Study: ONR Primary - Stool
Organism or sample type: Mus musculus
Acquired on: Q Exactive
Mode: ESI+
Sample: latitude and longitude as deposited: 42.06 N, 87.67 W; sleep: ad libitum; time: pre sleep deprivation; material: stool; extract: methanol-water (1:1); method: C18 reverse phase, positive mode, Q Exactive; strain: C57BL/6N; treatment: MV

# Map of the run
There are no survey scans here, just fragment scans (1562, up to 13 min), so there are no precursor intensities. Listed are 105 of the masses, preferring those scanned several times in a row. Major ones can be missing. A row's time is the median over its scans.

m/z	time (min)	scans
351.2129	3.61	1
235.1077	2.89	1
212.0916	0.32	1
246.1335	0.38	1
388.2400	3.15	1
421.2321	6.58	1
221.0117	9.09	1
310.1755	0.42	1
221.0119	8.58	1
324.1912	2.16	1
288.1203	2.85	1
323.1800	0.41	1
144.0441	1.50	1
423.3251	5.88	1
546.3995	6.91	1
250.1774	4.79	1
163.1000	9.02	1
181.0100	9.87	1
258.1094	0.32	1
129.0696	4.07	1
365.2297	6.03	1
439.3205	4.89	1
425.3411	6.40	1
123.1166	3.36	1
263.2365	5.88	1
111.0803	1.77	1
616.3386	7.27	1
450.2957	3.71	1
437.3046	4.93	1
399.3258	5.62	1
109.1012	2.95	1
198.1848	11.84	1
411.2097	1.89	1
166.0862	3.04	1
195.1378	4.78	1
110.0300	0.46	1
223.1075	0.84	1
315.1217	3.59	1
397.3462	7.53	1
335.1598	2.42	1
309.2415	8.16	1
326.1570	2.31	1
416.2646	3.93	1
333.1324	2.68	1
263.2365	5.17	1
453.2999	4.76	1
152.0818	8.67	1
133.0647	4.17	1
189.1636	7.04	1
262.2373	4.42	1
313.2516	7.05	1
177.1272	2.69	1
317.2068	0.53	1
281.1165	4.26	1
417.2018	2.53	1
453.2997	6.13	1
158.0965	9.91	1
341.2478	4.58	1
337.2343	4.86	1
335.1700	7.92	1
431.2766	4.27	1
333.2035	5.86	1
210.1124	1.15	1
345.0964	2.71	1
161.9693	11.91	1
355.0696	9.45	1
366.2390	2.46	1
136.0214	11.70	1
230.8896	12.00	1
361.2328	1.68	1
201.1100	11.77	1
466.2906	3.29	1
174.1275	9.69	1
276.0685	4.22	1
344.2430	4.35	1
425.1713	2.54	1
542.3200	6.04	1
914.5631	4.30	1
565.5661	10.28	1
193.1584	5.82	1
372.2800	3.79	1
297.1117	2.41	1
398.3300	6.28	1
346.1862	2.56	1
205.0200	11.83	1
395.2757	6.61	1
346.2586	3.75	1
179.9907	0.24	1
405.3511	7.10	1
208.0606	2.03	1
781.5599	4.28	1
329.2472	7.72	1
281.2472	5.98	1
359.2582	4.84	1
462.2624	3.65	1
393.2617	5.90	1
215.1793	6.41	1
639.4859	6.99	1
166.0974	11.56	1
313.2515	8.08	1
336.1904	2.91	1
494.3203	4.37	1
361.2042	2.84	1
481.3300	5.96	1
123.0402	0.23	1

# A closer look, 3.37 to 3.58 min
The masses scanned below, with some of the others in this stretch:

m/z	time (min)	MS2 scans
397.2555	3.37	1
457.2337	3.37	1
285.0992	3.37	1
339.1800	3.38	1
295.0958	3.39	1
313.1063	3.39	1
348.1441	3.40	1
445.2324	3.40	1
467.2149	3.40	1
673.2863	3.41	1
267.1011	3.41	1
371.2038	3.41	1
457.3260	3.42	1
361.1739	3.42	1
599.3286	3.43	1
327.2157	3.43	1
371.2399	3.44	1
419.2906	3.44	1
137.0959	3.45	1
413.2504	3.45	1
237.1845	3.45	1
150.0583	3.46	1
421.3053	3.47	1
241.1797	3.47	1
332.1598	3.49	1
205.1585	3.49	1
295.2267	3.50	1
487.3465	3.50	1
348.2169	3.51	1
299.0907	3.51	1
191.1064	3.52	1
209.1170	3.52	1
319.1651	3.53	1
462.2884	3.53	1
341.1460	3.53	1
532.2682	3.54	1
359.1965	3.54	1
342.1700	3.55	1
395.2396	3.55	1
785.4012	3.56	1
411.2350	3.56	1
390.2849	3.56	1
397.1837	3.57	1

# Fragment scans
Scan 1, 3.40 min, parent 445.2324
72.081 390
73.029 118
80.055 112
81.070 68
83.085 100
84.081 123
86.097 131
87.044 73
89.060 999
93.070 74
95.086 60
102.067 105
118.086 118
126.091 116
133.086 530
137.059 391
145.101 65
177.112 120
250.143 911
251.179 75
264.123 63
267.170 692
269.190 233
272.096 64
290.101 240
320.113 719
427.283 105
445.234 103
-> Assigned product ions: 320.113 C16H18NO6+, 267.170 C14H23N2O3+, 250.143 C14H20NO3+. Likely formula C24H32N2O6 ([M+H]+, ion C24H33N2O6+).
Candidates for C24H32N2O6 [M+H]+, with the chance of each: JBIR-94, COc1cc(CCC(=O)NCCCCNC(=O)CCc2ccc(O)c(OC)c2)ccc1O: 0.48; other: 0.52

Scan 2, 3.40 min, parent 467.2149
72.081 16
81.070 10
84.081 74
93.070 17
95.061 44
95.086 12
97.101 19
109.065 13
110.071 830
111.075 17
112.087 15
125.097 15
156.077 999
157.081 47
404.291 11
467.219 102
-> Elutes with scan 1, and together they fit one molecule, C24H32N2O6, as [M+H]+ there and [M+Na]+ here. That would make the ion C24H32N2NaO6+.

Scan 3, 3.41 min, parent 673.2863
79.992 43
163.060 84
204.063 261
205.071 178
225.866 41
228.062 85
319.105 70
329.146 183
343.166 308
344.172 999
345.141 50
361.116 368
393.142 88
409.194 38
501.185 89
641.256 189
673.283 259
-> Ion formula probably C34H42N4NaO9+. A better scan would help confirm this.

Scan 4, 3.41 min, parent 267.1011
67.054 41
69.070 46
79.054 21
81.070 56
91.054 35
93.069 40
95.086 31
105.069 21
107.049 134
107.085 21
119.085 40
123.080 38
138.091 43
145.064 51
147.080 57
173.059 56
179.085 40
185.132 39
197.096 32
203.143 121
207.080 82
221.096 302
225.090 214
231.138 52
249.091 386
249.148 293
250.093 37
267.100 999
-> Fragments: 249.091 C17H13O2+, 225.090 C15H13O2+, 221.096 C16H13O+, 207.080 C15H11O+, 147.080 C10H11O+, 107.049 C7H7O+. Ion formula C17H15O3+; adduct and structure open.

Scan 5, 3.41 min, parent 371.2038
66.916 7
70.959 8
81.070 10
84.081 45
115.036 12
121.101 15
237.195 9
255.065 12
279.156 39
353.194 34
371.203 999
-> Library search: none. No formula scored well. Precursor loses H2O to 353.194. Low-mass fragments fit 121.101 C9H13+, 84.081 C5H10N+, 81.070 C6H9+. Possible markers: 84.081 (lysine or pipecolate immonium).

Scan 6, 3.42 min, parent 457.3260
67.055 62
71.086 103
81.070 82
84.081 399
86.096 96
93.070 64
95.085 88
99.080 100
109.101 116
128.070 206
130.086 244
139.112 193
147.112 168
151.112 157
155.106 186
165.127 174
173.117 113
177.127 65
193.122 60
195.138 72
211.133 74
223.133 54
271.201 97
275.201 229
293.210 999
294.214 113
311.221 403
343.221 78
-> Ion formula probably C24H45N2O6+. Another ion of the same compound would help confirm this.

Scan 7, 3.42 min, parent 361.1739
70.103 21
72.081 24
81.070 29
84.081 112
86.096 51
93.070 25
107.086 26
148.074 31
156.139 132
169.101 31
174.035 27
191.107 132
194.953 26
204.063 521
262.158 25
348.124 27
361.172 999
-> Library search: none. No formula scored well. Low-mass fragments fit 169.101 C13H13+, 156.139 C9H18NO+, 86.096 C5H12N+, 84.081 C5H10N+, 81.070 C6H9+. Possible markers: 84.081 (lysine or pipecolate immonium).

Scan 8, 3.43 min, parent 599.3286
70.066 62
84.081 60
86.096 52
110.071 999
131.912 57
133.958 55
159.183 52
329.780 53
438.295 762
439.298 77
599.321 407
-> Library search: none. No formula scored well. Low-mass fragments fit 110.071 C5H8N3+, 86.096 C5H12N+, 84.081 C5H10N+, 70.066 C4H8N+. Possible markers: 110.071 (histidine immonium).

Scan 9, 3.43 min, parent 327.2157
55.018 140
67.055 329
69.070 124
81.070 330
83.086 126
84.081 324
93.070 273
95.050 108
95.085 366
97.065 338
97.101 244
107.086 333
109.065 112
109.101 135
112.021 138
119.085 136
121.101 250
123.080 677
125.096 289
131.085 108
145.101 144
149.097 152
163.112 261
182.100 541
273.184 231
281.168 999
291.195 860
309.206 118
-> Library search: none. No formula scored well. Precursor loses H2O to 309.206, 2 H2O to 291.195, 3 H2O to 273.184. Low-mass fragments fit 123.080 C8H11O+, 107.086 C8H11+, 97.065 C6H9O+, 95.085 C7H11+, 81.070 C6H9+.

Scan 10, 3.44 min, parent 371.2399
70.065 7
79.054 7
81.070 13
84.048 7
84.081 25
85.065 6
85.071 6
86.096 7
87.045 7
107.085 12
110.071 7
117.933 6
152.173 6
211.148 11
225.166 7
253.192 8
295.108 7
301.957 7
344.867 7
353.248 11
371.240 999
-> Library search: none. No formula scored well. Low-mass fragments fit 110.071 C5H8N3+, 107.085 C8H11+, 86.096 C5H12N+, 84.081 C5H10N+, 81.070 C6H9+. Possible markers: 110.071 (histidine immonium), 86.096 (leucine or isoleucine immonium), 84.081 (lysine or pipecolate immonium).

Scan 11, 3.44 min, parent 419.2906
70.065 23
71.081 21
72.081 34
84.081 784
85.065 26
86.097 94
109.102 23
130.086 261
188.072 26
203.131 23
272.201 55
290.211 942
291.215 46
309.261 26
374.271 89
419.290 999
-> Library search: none. Candidate ion formulas, none certain: C24H39N2O4+ 0.49. Low-mass fragments fit 86.097 C5H12N+, 84.081 C5H10N+. Possible markers: 84.081 (lysine or pipecolate immonium).

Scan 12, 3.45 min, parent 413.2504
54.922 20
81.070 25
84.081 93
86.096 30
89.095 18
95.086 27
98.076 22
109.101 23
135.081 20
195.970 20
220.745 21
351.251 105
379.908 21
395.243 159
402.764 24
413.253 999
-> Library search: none. No formula scored well. Low-mass fragments fit 109.101 C8H13+, 95.086 C7H11+, 86.096 C5H12N+, 84.081 C5H10N+, 81.070 C6H9+. Possible markers: 86.096 (leucine or isoleucine immonium), 84.081 (lysine or pipecolate immonium).

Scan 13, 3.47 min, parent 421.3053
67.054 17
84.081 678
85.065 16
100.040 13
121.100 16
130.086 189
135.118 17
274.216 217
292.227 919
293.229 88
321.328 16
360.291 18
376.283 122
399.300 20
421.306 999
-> Assigned ions: 292.227 C18H30NO2+, 274.216 C18H28NO+, 84.081 C5H10N+. Ion formula probably C24H41N2O4+.

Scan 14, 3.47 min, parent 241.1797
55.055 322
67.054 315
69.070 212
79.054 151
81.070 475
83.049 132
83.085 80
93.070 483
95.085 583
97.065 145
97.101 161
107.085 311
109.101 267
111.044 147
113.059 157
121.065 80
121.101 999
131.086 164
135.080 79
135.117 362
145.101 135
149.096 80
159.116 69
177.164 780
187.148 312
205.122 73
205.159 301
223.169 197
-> Peaks explained: 177.164 C13H21+, 135.117 C10H15+, 121.101 C9H13+, 95.085 C7H11+, 93.070 C7H9+, 81.070 C6H9+. Ion formula C14H25O3+; adduct and structure open.

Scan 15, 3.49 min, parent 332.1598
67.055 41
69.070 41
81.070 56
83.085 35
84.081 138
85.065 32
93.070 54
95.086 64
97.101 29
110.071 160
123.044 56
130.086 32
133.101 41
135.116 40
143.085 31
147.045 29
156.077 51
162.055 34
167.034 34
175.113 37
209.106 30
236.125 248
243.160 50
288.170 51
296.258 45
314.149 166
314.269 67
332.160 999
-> Ion formula probably C17H22N3O4+. A better scan would help confirm this.
Candidates for C17H21N3O4 [M+H]+, with the chance of each: COc1cc(C=CCNC(Cc2cncn2C)C(=O)O)ccc1O: 0.11; other: 0.89

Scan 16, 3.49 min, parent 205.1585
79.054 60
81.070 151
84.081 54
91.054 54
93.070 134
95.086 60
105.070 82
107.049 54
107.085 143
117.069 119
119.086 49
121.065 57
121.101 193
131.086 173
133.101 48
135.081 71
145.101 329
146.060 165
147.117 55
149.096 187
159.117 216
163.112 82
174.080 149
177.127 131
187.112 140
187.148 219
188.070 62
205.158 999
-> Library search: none. No formula scored well. Precursor loses H2O to 187.148, C2H4 to 177.127, C2H6O to 159.117, C4H8 to 149.096. Low-mass fragments fit 159.117 C12H15+, 149.096 C10H13O+, 145.101 C11H13+, 131.086 C10H11+, 121.101 C9H13+.

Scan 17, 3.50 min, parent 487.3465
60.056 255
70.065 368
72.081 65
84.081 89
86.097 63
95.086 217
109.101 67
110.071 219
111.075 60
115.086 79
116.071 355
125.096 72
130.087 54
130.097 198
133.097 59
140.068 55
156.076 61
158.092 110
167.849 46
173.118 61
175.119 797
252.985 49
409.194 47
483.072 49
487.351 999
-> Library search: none. No formula scored well. Low-mass fragments fit 130.097 C5H12N3O+, 116.071 C5H10NO2+, 110.071 C5H8N3+, 95.086 C7H11+, 70.065 C4H8N+. Possible markers: 110.071 (histidine immonium), 70.065 (proline immonium).

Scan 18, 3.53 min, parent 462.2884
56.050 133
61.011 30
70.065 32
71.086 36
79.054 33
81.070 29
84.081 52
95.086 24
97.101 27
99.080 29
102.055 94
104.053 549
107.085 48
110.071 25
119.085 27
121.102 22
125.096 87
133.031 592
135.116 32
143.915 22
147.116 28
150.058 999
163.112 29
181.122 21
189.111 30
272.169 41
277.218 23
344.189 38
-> Assigned ions: 150.058 C5H12NO2S+, 133.031 C5H9O2S+, 104.053 C4H10NS+. Ion formula probably C23H44NO6S+.

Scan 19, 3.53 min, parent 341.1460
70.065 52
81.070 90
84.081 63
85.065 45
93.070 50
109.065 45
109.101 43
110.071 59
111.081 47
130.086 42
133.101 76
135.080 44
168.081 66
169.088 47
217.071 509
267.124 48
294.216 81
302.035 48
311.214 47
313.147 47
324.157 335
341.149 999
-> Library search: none. No formula scored well. Low-mass fragments fit 133.101 C10H13+, 110.071 C5H8N3+, 84.081 C5H10N+, 81.070 C6H9+, 70.065 C4H8N+.

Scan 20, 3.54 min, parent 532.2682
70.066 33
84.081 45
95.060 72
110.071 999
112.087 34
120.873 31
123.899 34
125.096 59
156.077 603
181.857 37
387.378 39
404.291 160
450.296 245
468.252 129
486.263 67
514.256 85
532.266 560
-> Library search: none. Candidate ion formulas, none certain: C24H42N3O8S+ 0.56. If right, neutral C24H41N3O8S, [M+H]+. Under C24H42N3O8S+: assigned product ions: 514.256 C24H40N3O7S+, 468.252 C23H38N3O5S+, 450.296 C24H40N3O5+, 404.291 C23H38N3O3+, 156.077 C6H10N3O2+, 110.071 C5H8N3+. Precursor loses CH2O2 + H2O to 468.252.

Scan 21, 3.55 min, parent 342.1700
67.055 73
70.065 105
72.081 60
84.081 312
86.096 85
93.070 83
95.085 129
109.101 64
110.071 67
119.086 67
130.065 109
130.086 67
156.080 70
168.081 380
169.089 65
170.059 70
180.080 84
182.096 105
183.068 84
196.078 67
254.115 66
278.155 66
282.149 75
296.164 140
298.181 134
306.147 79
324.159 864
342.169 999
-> Fragments: 324.159 C20H22NO3+, 168.081 C12H10N+. Ion formula C20H24NO4+; adduct and structure open.

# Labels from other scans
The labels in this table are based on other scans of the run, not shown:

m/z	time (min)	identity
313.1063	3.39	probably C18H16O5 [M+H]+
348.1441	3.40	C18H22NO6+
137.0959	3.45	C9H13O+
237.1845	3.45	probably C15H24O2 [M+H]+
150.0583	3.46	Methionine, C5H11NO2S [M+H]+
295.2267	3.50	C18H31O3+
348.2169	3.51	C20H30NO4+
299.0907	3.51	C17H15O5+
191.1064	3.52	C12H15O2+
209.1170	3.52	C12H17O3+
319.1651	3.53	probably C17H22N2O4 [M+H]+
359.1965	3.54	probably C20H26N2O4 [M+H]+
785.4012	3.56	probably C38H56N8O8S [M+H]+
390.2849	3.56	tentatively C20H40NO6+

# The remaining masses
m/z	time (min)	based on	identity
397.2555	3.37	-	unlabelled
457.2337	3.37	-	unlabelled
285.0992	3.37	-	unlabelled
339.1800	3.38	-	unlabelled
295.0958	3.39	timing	probably [M+H-H2O]+ of the molecule that gives 313.1063 (C18H16O5)
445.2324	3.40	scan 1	probably C24H32N2O6 [M+H]+
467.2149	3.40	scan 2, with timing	probably [M+Na]+ of the molecule that gives 445.2324 (C24H32N2O6)
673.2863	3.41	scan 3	tentatively C34H42N4NaO9+
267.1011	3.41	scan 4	C17H15O3+
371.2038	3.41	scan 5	unlabelled
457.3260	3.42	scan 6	tentatively C24H45N2O6+
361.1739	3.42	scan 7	unlabelled
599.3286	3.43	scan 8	unlabelled
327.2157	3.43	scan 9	unlabelled
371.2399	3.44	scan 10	unlabelled
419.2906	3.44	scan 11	unlabelled
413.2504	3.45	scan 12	unlabelled
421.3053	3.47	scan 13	tentatively C24H41N2O4+
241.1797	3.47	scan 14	C14H25O3+
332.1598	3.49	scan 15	tentatively C17H22N3O4+
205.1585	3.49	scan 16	unlabelled
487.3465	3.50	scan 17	unlabelled
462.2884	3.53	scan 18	tentatively C23H44NO6S+
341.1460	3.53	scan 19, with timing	probably [M+Na]+ of the molecule that gives 319.1651 (C17H22N2O4)
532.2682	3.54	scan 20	unlabelled
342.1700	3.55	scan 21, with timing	probably [M+H-NH3]+ of the molecule that gives 359.1965 (C20H26N2O4)
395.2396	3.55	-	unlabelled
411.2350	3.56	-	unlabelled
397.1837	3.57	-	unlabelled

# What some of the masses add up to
- At 3.39 min, 2 masses probably come from one molecule, C18H16O5: 313.1063 [M+H]+ and 295.0958 [M+H-H2O]+.
- At 3.40 min, 2 masses probably come from one molecule, C24H32N2O6: 445.2324 [M+H]+ and 467.2149 [M+Na]+.
- At 3.53 min, 2 masses probably come from one molecule, C17H22N2O4: 319.1651 [M+H]+ and 341.1460 [M+Na]+.
- At 3.54 min, 2 masses probably come from one molecule, C20H26N2O4: 359.1965 [M+H]+ and 342.1700 [M+H-NH3]+.